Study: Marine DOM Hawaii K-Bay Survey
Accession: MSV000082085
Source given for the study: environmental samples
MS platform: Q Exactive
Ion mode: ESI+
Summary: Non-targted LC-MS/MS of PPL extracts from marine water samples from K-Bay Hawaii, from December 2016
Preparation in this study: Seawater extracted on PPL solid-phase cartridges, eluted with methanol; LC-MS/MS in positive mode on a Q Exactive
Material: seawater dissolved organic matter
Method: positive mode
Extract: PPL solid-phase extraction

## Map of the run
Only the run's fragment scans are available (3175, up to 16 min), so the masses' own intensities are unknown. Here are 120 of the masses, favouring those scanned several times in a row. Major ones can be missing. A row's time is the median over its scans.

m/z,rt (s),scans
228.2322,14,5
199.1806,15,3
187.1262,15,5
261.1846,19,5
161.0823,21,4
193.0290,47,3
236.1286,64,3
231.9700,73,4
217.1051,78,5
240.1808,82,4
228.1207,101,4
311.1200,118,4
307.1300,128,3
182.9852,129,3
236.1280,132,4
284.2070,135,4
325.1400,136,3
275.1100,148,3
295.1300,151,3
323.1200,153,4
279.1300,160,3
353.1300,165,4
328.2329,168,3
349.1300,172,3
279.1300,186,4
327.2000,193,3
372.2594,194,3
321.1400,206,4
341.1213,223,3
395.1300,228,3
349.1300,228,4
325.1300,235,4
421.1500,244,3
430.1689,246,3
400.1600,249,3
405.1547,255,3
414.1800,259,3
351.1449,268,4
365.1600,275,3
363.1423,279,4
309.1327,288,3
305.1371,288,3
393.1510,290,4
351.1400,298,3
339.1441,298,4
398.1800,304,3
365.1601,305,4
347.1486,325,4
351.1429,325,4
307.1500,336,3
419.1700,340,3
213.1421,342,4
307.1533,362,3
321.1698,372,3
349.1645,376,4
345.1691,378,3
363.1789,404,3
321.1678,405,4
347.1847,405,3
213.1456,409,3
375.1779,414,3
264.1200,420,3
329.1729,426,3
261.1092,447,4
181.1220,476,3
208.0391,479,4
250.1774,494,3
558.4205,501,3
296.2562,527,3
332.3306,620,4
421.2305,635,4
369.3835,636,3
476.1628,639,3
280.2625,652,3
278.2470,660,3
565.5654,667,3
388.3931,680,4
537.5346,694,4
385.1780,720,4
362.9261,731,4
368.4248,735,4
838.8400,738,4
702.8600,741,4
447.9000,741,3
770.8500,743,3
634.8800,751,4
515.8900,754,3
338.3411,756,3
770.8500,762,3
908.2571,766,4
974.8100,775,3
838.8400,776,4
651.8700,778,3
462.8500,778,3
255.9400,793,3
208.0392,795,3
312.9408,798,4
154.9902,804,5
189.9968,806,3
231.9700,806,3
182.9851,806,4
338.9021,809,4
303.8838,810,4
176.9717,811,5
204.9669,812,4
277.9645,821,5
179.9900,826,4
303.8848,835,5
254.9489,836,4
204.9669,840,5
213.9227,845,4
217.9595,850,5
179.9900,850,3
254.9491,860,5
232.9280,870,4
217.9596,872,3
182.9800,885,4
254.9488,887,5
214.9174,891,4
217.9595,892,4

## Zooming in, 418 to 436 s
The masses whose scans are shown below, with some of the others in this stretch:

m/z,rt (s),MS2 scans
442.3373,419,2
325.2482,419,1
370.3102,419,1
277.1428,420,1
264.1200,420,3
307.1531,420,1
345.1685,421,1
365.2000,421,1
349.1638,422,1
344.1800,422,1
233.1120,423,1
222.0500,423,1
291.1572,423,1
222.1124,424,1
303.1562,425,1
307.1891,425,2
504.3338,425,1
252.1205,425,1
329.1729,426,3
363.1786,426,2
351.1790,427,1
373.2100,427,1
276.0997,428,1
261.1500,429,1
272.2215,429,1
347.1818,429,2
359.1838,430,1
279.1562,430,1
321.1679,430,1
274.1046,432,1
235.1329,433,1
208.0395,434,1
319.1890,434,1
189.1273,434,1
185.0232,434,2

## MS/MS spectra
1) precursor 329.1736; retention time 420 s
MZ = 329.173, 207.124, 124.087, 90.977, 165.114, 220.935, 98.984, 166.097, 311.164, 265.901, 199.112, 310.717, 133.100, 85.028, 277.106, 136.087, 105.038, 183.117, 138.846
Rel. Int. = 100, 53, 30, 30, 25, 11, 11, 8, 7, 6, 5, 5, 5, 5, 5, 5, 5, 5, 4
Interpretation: Tentative composition C20H25O4+. A better scan would help confirm this.

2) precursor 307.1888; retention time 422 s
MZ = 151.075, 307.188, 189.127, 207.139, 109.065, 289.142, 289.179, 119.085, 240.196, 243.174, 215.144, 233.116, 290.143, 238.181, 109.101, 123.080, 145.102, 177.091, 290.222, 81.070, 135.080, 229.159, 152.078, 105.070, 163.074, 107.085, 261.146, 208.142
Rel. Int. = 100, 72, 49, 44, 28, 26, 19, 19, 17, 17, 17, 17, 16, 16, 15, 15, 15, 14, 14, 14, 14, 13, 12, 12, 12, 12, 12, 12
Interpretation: Precursor loses H2O to 289.179, C2H6O to 261.146, CH2O2 + H2O to 243.174. Small ions: 119.085 C9H11+, 109.101 C8H13+, 107.085 C8H11+, 105.070 C8H9+, 81.070 C6H9+.

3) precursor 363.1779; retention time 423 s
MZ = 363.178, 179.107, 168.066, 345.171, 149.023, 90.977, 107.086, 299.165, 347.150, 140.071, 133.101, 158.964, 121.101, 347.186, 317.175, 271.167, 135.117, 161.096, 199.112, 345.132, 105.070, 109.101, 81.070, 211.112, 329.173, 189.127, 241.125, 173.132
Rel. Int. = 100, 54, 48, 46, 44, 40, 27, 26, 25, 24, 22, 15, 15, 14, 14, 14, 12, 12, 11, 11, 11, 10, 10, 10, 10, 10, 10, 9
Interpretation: Tentative composition C20H27O6+. A better scan would help confirm this. Confidence 0.86.
Annotated peaks: 81.070: C6H9+; 105.070: C8H9+; 107.086: C8H11+; 109.101: C8H13+; 121.101: C9H13+; 133.101: C10H13+; 135.117: C10H15+; 149.023: C8H5O3+; 161.096: C11H13O+; 173.132: C13H17+ loss of C7H10O6; 179.107: C11H15O2+ loss of C9H12O4; 189.127: C13H17O+ loss of C7H10O5; 199.112: C14H15O+ loss of C6H12O5; 211.112: C15H15O+ loss of C5H12O5; 299.165: C19H23O3+ loss of CH2O2 + H2O; 317.175: C19H25O4+ loss of CH2O2; 345.171: C20H25O5+ loss of H2O; 347.150: C19H23O6+ loss of CH4; 363.178: C20H27O6+ (precursor)

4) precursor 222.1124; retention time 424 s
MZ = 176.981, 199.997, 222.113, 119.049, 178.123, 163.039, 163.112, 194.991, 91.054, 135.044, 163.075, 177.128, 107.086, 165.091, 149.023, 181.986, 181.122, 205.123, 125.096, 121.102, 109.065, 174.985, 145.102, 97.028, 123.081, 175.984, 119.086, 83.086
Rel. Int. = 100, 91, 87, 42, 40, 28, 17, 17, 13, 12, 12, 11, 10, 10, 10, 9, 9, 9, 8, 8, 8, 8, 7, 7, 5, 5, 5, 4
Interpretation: Tentative composition C12H16NO3+.

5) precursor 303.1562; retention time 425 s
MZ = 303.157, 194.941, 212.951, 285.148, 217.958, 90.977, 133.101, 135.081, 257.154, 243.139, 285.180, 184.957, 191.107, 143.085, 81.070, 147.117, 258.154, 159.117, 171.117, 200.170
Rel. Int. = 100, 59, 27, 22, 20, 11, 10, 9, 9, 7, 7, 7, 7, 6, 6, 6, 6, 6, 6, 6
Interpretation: Tentative composition C16H24NaO4+.

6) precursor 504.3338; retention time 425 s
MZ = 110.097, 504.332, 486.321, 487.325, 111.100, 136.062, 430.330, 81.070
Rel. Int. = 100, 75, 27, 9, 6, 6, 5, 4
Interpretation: Ion C29H46NO6+, likely [M+H]+ of C29H45NO6; structure open. Confidence 0.87.
Annotated peaks: 81.070: C6H9+; 110.097: C7H12N+; 430.330: C27H44NO3+ loss of C2H2O3; 486.321: C29H44NO5+ loss of H2O; 504.332: C29H46NO6+ (precursor)

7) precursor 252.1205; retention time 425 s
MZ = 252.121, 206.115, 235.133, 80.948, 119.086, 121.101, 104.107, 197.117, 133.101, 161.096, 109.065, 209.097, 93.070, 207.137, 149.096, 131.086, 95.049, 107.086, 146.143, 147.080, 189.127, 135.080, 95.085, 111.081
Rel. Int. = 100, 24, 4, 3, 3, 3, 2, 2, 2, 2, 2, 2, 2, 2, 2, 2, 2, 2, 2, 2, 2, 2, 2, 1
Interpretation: Tentative composition C11H19NNaO4+. Another ion of the same compound would help confirm this. Confidence 0.66.
Annotated peaks: 93.070: C7H9+ loss of C4H10NNaO4; 95.049: C6H7O+ loss of C5H12NNaO3; 95.085: C7H11+ loss of C4H8NNaO4; 104.107: C5H14NO+ loss of C6H5NaO3; 107.086: C8H11+ loss of C3H8NNaO4; 109.065: C7H9O+ loss of C4H10NNaO3; 111.081: C7H11O+ loss of C4H8NNaO3; 119.086: C9H11+; 121.101: C9H13+ loss of C2H6NNaO4; 131.086: C10H11+; 133.101: C10H13+; 135.080: C9H11O+; 147.080: C10H11O+; 149.096: C10H13O+; 161.096: C11H13O+; 197.117: C11H17O3+ loss of H2NNaO; 206.115: C10H17NNaO2+ loss of CH2O2; 252.121: C11H19NNaO4+ (precursor)

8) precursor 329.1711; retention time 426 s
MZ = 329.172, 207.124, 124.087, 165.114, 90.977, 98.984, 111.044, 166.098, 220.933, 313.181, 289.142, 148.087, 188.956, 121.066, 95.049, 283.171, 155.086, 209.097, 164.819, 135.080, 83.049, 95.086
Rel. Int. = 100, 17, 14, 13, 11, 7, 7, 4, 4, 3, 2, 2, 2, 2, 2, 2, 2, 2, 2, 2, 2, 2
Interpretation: The ion is C18H26NaO4+. Another ion of the same compound would help confirm this.

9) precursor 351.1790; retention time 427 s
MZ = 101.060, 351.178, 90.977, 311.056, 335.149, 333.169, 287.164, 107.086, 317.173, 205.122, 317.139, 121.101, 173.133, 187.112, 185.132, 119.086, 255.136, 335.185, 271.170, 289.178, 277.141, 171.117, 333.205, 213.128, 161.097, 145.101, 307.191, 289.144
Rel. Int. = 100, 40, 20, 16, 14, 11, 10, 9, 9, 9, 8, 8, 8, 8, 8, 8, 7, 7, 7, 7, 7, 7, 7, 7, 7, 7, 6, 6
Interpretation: Tentative composition C19H27O6+. Confidence 0.86.
Annotated peaks: 101.060: C5H9O2+; 107.086: C8H11+; 119.086: C9H11+; 121.101: C9H13+; 145.101: C11H13+; 161.097: C11H13O+ loss of C8H14O5; 171.117: C13H15+ loss of C6H12O6; 173.133: C13H17+ loss of C6H10O6; 185.132: C14H17+ loss of C5H10O6; 187.112: C13H15O+ loss of C6H12O5; 205.122: C13H17O2+ loss of C6H10O4; 213.128: C15H17O+ loss of C4H10O5; 271.170: C18H23O2+ loss of CH4O4; 287.164: C18H23O3+ loss of CH2O2 + H2O; 289.144: C17H21O4+ loss of C2H6O2; 289.178: C18H25O3+ loss of CH2O3; 307.191: C18H27O4+ loss of CO2; 317.139: C18H21O5+; 333.169: C19H25O5+ loss of H2O; 335.149: C18H23O6+ loss of CH4; 351.178: C19H27O6+ (precursor)

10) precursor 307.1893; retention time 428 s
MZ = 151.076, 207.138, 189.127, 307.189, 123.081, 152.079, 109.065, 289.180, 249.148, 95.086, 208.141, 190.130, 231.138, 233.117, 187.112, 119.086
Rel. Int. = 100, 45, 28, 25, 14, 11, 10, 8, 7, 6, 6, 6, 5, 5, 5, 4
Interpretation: The ion is C18H27O4+. Confidence 1.00.
Annotated peaks: 95.086: C7H11+; 109.065: C7H9O+ loss of C11H18O3; 119.086: C9H11+ loss of C9H16O4; 123.081: C8H11O+ loss of C10H16O3; 151.076: C9H11O2+ loss of C9H16O2; 187.112: C13H15O+ loss of C5H12O3; 189.127: C13H17O+ loss of C5H10O3; 207.138: C13H19O2+ loss of C5H8O2; 231.138: C15H19O2+ loss of C3H8O2; 233.117: C14H17O3+ loss of C4H10O; 249.148: C15H21O3+ loss of C3H6O; 289.180: C18H25O3+ loss of H2O; 307.189: C18H27O4+ (precursor)

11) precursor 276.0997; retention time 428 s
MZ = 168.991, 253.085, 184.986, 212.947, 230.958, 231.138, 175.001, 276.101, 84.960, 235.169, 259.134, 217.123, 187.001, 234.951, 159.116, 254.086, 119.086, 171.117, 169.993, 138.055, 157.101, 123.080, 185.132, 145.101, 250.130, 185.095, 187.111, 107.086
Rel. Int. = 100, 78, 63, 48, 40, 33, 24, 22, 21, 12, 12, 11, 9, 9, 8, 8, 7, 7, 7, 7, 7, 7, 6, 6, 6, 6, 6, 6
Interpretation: Small ions: 157.101 C12H13+, 145.101 C11H13+, 119.086 C9H11+, 107.086 C8H11+.

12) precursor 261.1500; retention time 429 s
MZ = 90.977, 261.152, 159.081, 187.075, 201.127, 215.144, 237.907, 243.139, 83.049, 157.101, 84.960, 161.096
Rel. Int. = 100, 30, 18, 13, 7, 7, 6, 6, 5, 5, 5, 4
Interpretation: The ion is C16H21O3+.

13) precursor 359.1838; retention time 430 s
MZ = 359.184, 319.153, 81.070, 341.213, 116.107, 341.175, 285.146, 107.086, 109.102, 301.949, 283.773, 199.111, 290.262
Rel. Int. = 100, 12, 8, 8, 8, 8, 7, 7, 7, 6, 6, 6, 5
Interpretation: Tentative composition C21H27O5+. A better scan would help confirm this.

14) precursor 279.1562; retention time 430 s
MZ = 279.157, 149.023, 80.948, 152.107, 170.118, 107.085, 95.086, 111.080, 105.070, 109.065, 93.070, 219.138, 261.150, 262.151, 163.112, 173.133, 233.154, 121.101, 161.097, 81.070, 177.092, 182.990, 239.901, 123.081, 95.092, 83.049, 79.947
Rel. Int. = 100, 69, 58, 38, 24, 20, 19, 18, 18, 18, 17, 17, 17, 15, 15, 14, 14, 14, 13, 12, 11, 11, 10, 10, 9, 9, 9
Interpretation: Small ions: 121.101 C9H13+, 107.085 C8H11+, 95.086 C7H11+, 93.070 C7H9+, 83.049 C5H7O+, 81.070 C6H9+.

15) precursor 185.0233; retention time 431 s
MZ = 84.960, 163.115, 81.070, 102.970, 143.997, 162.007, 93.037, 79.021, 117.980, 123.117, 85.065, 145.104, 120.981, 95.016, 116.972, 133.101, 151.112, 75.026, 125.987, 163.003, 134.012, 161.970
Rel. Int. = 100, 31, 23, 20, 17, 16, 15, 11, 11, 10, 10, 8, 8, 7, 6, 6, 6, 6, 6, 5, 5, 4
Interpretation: Probably not a sample metabolite as such: calcium adduct ion, CaC5H9N2O3+. A better scan would help confirm this. Confidence 0.91.

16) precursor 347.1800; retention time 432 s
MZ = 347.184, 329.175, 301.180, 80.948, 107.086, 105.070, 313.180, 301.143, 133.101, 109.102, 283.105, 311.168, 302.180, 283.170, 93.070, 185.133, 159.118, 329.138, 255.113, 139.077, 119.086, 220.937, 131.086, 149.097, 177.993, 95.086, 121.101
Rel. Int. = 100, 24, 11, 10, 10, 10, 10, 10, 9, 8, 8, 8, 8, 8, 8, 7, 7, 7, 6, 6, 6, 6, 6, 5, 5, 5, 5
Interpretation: Small ions: 159.118 C12H15+, 149.097 C10H13O+, 133.101 C10H13+, 131.086 C10H11+, 121.101 C9H13+, 119.086 C9H11+, 109.102 C8H13+, 107.086 C8H11+, 105.070 C8H9+, 95.086 C7H11+, 93.070 C7H9+.

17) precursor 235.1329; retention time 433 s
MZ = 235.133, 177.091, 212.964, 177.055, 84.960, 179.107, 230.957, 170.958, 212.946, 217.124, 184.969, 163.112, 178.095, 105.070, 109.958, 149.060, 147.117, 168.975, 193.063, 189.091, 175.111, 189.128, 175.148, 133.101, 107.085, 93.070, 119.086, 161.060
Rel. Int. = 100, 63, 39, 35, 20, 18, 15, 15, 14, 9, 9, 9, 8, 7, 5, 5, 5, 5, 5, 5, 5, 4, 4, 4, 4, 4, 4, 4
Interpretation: Ion C14H19O3+, likely [M+H]+ of C14H18O3; structure open. Confidence 0.84.
Annotated peaks: 93.070: C7H9+ loss of C7H10O3; 105.070: C8H9+ loss of C6H10O3; 107.085: C8H11+ loss of C6H8O3; 119.086: C9H11+ loss of C5H8O3; 133.101: C10H13+ loss of C4H6O3; 147.117: C11H15+ loss of C3H4O3; 149.060: C9H9O2+ loss of C5H10O; 161.060: C10H9O2+ loss of C4H10O; 163.112: C11H15O+ loss of C3H4O2; 175.111: C12H15O+ loss of C2H4O2; 177.055: C10H9O3+ loss of C4H10; 177.091: C11H13O2+ loss of C3H6O; 179.107: C11H15O2+ loss of C3H4O; 189.091: C12H13O2+ loss of C2H6O; 189.128: C13H17O+ loss of CH2O2; 217.124: C14H17O2+ loss of H2O; 235.133: C14H19O3+ (precursor)

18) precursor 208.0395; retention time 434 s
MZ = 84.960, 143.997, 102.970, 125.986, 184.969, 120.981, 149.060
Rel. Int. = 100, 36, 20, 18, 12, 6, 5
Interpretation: Probably not a sample metabolite as such: calcium adduct ion, CaC7H10N3O2+. Confidence 0.80.

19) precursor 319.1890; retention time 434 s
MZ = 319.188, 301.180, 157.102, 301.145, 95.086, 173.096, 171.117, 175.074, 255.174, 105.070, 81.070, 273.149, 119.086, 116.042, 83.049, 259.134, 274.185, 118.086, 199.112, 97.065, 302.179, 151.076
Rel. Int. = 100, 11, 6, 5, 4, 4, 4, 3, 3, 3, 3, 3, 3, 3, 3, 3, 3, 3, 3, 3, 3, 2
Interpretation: Precursor loses H2O to 301.180, C2H6O to 273.149, CH2O2 + H2O to 255.174. Small ions: 171.117 C13H15+, 157.102 C12H13+, 119.086 C9H11+, 118.086 C5H12NO2+, 105.070 C8H9+, 95.086 C7H11+, 81.070 C6H9+.

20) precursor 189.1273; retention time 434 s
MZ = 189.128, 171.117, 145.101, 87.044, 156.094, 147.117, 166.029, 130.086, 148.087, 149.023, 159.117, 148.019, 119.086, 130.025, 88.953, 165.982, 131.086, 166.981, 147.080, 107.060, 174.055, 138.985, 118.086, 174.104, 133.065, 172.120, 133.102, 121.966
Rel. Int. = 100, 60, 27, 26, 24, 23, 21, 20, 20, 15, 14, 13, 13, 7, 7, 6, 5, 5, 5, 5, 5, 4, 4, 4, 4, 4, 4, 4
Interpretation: The ion is C13H17O+. Confidence 0.99.
Annotated peaks: 119.086: C9H11+ loss of C4H6O; 131.086: C10H11+ loss of C3H6O; 133.065: C9H9O+ loss of C4H8; 133.102: C10H13+ loss of C3H4O; 145.101: C11H13+ loss of C2H4O; 147.080: C10H11O+ loss of C3H6; 147.117: C11H15+ loss of C2H2O; 156.094: C12H12+•; 159.117: C12H15+ loss of CH2O; 171.117: C13H15+ loss of H2O; 189.128: C13H17O+ (precursor)

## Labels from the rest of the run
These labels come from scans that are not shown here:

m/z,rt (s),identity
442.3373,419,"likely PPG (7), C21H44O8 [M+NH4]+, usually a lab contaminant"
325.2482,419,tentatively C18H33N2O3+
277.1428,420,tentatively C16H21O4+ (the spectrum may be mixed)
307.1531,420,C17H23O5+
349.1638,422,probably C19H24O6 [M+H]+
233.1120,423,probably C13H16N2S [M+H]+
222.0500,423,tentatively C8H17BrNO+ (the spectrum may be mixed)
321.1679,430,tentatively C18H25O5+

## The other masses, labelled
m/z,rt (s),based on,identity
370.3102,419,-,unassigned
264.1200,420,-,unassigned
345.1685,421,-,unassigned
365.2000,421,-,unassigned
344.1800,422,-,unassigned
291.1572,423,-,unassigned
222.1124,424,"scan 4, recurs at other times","tentatively C12H16NO3+ (perhaps background, or a peak's tail)"
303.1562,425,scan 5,tentatively C16H24NaO4+
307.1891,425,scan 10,C18H27O4+
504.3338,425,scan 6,probably C29H45NO6 [M+H]+
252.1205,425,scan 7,tentatively C11H19NNaO4+
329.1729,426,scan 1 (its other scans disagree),tentatively C20H25O4+
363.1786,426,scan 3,tentatively C20H27O6+
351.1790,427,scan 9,tentatively C19H27O6+
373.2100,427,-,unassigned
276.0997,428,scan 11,unassigned
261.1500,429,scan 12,probably C16H21O3+
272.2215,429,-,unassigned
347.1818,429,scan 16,unassigned
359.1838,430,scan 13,tentatively C21H27O5+
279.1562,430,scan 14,unassigned
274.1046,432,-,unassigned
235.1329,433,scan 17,probably C14H18O3 [M+H]+
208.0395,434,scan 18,probably a calcium adduct ion
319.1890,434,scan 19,unassigned
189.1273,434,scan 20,C13H17O+
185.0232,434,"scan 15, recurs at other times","probably a calcium adduct ion (perhaps background, or a peak's tail)"